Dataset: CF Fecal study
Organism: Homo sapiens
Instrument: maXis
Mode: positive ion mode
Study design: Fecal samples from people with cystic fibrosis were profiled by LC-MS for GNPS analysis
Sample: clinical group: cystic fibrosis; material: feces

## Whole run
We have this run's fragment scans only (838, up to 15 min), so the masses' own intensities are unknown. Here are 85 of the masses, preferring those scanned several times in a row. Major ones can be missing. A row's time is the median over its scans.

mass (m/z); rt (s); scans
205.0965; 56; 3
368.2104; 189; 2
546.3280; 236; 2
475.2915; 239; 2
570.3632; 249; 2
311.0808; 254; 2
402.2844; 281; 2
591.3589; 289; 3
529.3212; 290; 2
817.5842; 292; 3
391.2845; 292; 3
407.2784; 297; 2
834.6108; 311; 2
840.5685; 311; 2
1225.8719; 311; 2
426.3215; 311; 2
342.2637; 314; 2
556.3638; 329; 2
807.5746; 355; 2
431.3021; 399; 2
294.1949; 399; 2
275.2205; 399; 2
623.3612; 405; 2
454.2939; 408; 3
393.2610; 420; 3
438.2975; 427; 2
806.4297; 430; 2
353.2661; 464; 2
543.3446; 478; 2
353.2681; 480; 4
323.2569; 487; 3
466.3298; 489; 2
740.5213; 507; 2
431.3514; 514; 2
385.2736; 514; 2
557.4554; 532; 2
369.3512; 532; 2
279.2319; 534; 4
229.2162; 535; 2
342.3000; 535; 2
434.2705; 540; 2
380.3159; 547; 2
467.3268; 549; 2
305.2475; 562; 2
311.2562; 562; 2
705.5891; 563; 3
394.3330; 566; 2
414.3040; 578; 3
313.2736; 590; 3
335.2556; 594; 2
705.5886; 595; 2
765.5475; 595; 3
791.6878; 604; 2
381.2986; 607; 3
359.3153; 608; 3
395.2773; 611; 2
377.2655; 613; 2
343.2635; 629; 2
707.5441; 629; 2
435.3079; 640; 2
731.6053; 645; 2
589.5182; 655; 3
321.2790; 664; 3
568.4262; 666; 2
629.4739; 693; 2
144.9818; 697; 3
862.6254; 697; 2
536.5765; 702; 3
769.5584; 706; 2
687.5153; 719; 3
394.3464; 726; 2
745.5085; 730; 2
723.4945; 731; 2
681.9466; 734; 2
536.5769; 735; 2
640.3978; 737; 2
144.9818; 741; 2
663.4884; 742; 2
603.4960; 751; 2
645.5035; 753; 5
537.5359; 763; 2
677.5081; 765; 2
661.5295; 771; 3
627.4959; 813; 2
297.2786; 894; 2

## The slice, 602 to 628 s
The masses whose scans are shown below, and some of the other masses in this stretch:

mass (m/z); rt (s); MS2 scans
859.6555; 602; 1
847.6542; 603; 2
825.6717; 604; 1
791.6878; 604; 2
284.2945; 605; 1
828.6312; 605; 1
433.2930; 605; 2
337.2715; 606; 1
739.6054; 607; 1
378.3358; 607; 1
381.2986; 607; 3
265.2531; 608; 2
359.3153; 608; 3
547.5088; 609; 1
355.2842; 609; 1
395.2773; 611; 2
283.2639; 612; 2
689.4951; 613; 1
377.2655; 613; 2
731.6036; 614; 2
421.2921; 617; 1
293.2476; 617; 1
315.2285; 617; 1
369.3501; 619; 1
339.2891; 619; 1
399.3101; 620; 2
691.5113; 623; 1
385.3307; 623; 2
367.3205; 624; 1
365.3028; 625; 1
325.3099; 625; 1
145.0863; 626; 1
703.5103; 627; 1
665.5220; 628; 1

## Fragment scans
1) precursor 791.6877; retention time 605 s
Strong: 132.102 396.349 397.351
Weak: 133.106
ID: The ion is C48H91N2O6+.
Peaks: 132.102 C6H14NO2+

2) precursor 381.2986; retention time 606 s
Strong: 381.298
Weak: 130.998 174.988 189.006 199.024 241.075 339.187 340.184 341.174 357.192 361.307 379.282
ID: The ion is C21H42NaO4+. This ion alone may not settle the call.

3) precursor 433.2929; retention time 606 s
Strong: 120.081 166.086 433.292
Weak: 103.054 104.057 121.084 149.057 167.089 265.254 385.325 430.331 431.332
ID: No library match. Formula: undetermined. Small ions: 120.081 C8H10N+, 103.054 C8H7+.

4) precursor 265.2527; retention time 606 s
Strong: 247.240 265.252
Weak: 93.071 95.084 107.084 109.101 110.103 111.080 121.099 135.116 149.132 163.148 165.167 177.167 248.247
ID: Ion C18H33O+, likely [M+H]+ of C18H32O; structure open.
Peaks: 265.252 C18H33O+ (precursor) | 247.240 C18H31+ (H2O lost) | 163.148 C12H19+ | 149.132 C11H17+ | 135.116 C10H15+ | 111.080 C7H11O+ | 109.101 C8H13+ | 107.084 C8H11+

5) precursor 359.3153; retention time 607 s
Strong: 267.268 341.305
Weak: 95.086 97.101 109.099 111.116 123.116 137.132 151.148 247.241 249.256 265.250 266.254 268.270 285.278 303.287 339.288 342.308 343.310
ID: Likely the lipid MG 18:0 (C21H42O4, [M+H]+).
Peaks: 341.305 C21H41O3+ (H2O lost) | 285.278 C18H37O2+ (C3H6O2 lost) | 267.268 C18H35O+ (C3H8O3 lost) | 265.250 C18H33O+ | 249.256 C18H33+ | 247.241 C18H31+ | 137.132 C10H17+ | 123.116 C9H15+ | 111.116 C8H15+

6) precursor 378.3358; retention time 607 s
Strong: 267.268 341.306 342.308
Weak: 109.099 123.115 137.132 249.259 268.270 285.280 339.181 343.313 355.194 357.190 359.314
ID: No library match. Tentative formulas, best first: C24H44NO2+, score 0.51. The first would be C24H43NO2 as [M+H]+. If C24H44NO2+: assigned ions: 285.280 C18H37O2+, 267.268 C18H35O+.

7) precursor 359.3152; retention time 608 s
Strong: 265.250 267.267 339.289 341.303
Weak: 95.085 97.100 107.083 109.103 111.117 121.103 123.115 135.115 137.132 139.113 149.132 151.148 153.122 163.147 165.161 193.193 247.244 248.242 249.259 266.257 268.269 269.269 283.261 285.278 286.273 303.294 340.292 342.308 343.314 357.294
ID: A weak lead: MG 18:0, C21H42O4, [M+H]+.
Peaks: 341.303 C21H41O3+ (H2O lost) | 285.278 C18H37O2+ (C3H6O2 lost) | 283.261 C18H35O2+ (C3H8O2 lost) | 267.267 C18H35O+ (C3H8O3 lost) | 265.250 C18H33O+ | 249.259 C18H33+ | 151.148 C11H19+ | 149.132 C11H17+ | 137.132 C10H17+ | 111.117 C8H15+ | 97.100 C7H13+ | 95.085 C7H11+

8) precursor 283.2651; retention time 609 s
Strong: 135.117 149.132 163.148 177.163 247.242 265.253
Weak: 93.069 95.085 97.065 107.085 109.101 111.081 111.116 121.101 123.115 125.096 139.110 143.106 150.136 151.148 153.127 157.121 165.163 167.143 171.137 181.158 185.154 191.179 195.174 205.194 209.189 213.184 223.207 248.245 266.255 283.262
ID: The ion is C18H35O2+.
Peaks: 283.262 C18H35O2+ (precursor) | 265.253 C18H33O+ (H2O lost) | 247.242 C18H31+ (2 H2O lost) | 213.184 C13H25O2+ (C5H10 lost) | 209.189 C14H25O+ (C4H10O lost) | 205.194 C15H25+ | 195.174 C13H23O+ (C5H12O lost) | 185.154 C11H21O2+ (C7H14 lost) | 181.158 C12H21O+ | 171.137 C10H19O2+ | 167.143 C11H19O+ | 165.163 C12H21+ | 153.127 C10H17O+ | 151.148 C11H19+ | 149.132 C11H17+ | 143.106 C8H15O2+ | 139.110 C9H15O+ | 135.117 C10H15+ | 125.096 C8H13O+ | 121.101 C9H13+ | 111.116 C8H15+ | 111.081 C7H11O+ | 109.101 C8H13+ | 107.085 C8H11+ | 97.065 C6H9O+ | 95.085 C7H11+ | 93.069 C7H9+

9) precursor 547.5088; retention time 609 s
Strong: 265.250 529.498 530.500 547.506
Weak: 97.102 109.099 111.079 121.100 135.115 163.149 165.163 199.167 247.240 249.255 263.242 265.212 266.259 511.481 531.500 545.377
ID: The ion is C36H67O3+. This ion alone may not settle the call.
Peaks: 547.506 C36H67O3+ (precursor) | 529.498 C36H65O2+ (H2O lost) | 247.240 C18H31+ | 165.163 C12H21+ | 163.149 C12H19+ | 121.100 C9H13+ | 97.102 C7H13+

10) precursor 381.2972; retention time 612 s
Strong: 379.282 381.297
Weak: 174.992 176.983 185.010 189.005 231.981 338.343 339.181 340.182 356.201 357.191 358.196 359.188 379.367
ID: Comes out with scan 5, and together they fit one molecule, C21H42O4, as [M+H]+ there and [M+Na]+ here. Without that clue: Best ion formula, uncertain: C23H41O4+. A better scan would help confirm this.

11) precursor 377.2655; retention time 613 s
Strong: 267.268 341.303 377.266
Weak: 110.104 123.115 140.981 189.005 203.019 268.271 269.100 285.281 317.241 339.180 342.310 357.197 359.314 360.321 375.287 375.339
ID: Best ion formula, uncertain: C21H38NaO4+. A better scan would help confirm this.

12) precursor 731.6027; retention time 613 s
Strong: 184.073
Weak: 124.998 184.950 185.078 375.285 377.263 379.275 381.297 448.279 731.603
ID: Fragments are those of a sphingomyelin. Mass fits SM 36:1;O2, C41H83N2O6P, as [M+H]+.
Peaks: 731.603 C41H84N2O6P+ (precursor) | 184.073 C5H15NO4P+ | 124.998 C4HN2O3+

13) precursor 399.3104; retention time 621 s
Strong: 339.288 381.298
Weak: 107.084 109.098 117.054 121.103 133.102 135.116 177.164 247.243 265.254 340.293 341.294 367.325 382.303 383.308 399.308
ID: Best ion formula, uncertain: C23H43O5+.
Peaks: 399.308 C23H43O5+ (precursor) | 381.298 C23H41O4+ (H2O lost) | 339.288 C21H39O3+ (C2H4O2 lost) | 247.243 C18H31+ | 177.164 C13H21+ | 135.116 C10H15+ | 117.054 C5H9O3+

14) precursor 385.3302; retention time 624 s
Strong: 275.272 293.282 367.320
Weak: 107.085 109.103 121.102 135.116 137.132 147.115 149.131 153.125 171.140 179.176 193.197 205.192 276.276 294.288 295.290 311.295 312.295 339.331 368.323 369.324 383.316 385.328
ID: A weak lead: MG 20:1, C23H44O4, [M+H]+.
Peaks: 385.328 C23H45O4+ (precursor) | 367.320 C23H43O3+ (H2O lost) | 311.295 C20H39O2+ (C3H6O2 lost) | 293.282 C20H37O+ (C3H8O3 lost) | 275.272 C20H35+ | 149.131 C11H17+ | 135.116 C10H15+ | 107.085 C8H11+

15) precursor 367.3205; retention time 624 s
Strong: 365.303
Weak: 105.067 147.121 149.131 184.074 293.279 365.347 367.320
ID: The ion is C23H43O3+. This ion alone may not settle the call.

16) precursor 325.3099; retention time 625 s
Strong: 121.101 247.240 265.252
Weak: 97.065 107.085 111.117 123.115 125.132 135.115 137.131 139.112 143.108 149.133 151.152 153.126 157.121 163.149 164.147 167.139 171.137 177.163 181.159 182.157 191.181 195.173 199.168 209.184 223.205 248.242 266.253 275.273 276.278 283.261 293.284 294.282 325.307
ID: Ion C21H41O2+, likely [M+H]+ of C21H40O2; structure open. Likely class: Fatty Acyls.
Peaks: 325.307 C21H41O2+ (precursor) | 293.284 C20H37O+ (CH4O lost) | 283.261 C18H35O2+ (C3H6 lost) | 275.273 C20H35+ | 265.252 C18H33O+ (C3H8O lost) | 247.240 C18H31+ | 223.205 C15H27O+ | 199.168 C12H23O2+ | 195.173 C13H23O+ | 181.159 C12H21O+ | 177.163 C13H21+ | 171.137 C10H19O2+ | 163.149 C12H19+ | 157.121 C9H17O2+ | 149.133 C11H17+ | 139.112 C9H15O+ | 125.132 C9H17+ | 121.101 C9H13+ | 111.117 C8H15+ | 107.085 C8H11+ | 97.065 C6H9O+

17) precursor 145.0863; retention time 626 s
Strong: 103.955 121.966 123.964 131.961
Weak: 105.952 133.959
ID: Best ion formula, uncertain: C7H13O3+. Some main peaks are unassigned, so the spectrum may be mixed.

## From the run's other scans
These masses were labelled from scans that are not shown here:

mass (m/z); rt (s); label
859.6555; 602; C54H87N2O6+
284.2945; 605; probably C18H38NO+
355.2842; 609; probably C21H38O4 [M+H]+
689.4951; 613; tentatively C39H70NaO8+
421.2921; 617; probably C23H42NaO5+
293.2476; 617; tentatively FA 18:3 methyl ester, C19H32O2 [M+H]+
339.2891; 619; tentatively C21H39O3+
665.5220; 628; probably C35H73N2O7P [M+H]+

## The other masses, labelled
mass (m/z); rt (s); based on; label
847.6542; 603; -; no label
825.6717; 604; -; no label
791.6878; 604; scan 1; C48H91N2O6+
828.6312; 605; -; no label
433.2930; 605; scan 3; no label
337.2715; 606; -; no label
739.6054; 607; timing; probably [2M+Na]+ of the molecule that gives 359.3153 (likely MG 18:0)
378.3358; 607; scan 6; no label
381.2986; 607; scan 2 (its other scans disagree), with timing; probably [M+Na]+ of the molecule that gives 359.3153 (likely MG 18:0)
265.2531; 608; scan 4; probably C18H32O [M+H]+
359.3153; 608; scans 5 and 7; likely MG 18:0, C21H42O4 [M+H]+
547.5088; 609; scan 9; probably C36H67O3+
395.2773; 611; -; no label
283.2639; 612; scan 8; C18H35O2+
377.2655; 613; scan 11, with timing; probably [M+Na]+ of the molecule that gives 355.2842 (C21H38O4)
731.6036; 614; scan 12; SM 36:1;O2, C41H83N2O6P [M+H]+
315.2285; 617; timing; probably [M+Na]+ of the molecule that gives 293.2476 (tentatively FA 18:3 methyl ester)
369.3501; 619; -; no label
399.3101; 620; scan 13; tentatively C23H43O5+
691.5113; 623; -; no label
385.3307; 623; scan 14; tentatively MG 20:1, C23H44O4 [M+H]+
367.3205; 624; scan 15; probably C23H43O3+
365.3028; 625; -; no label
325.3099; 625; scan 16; probably C21H40O2 [M+H]+
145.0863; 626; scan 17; tentatively C7H13O3+ (the spectrum may be mixed)
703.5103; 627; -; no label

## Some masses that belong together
- At 608 s, 3 masses probably come from one molecule, likely MG 18:0 (C21H42O4): 359.3153 [M+H]+, 381.2986 [M+Na]+ and 739.6054 [2M+Na]+.
- At 609 s, 2 masses probably come from one molecule, C21H38O4: 355.2842 [M+H]+ and 377.2655 [M+Na]+.
- At 617 s, 2 masses probably come from one molecule, tentatively FA 18:3 methyl ester (C19H32O2): 293.2476 [M+H]+ and 315.2285 [M+Na]+.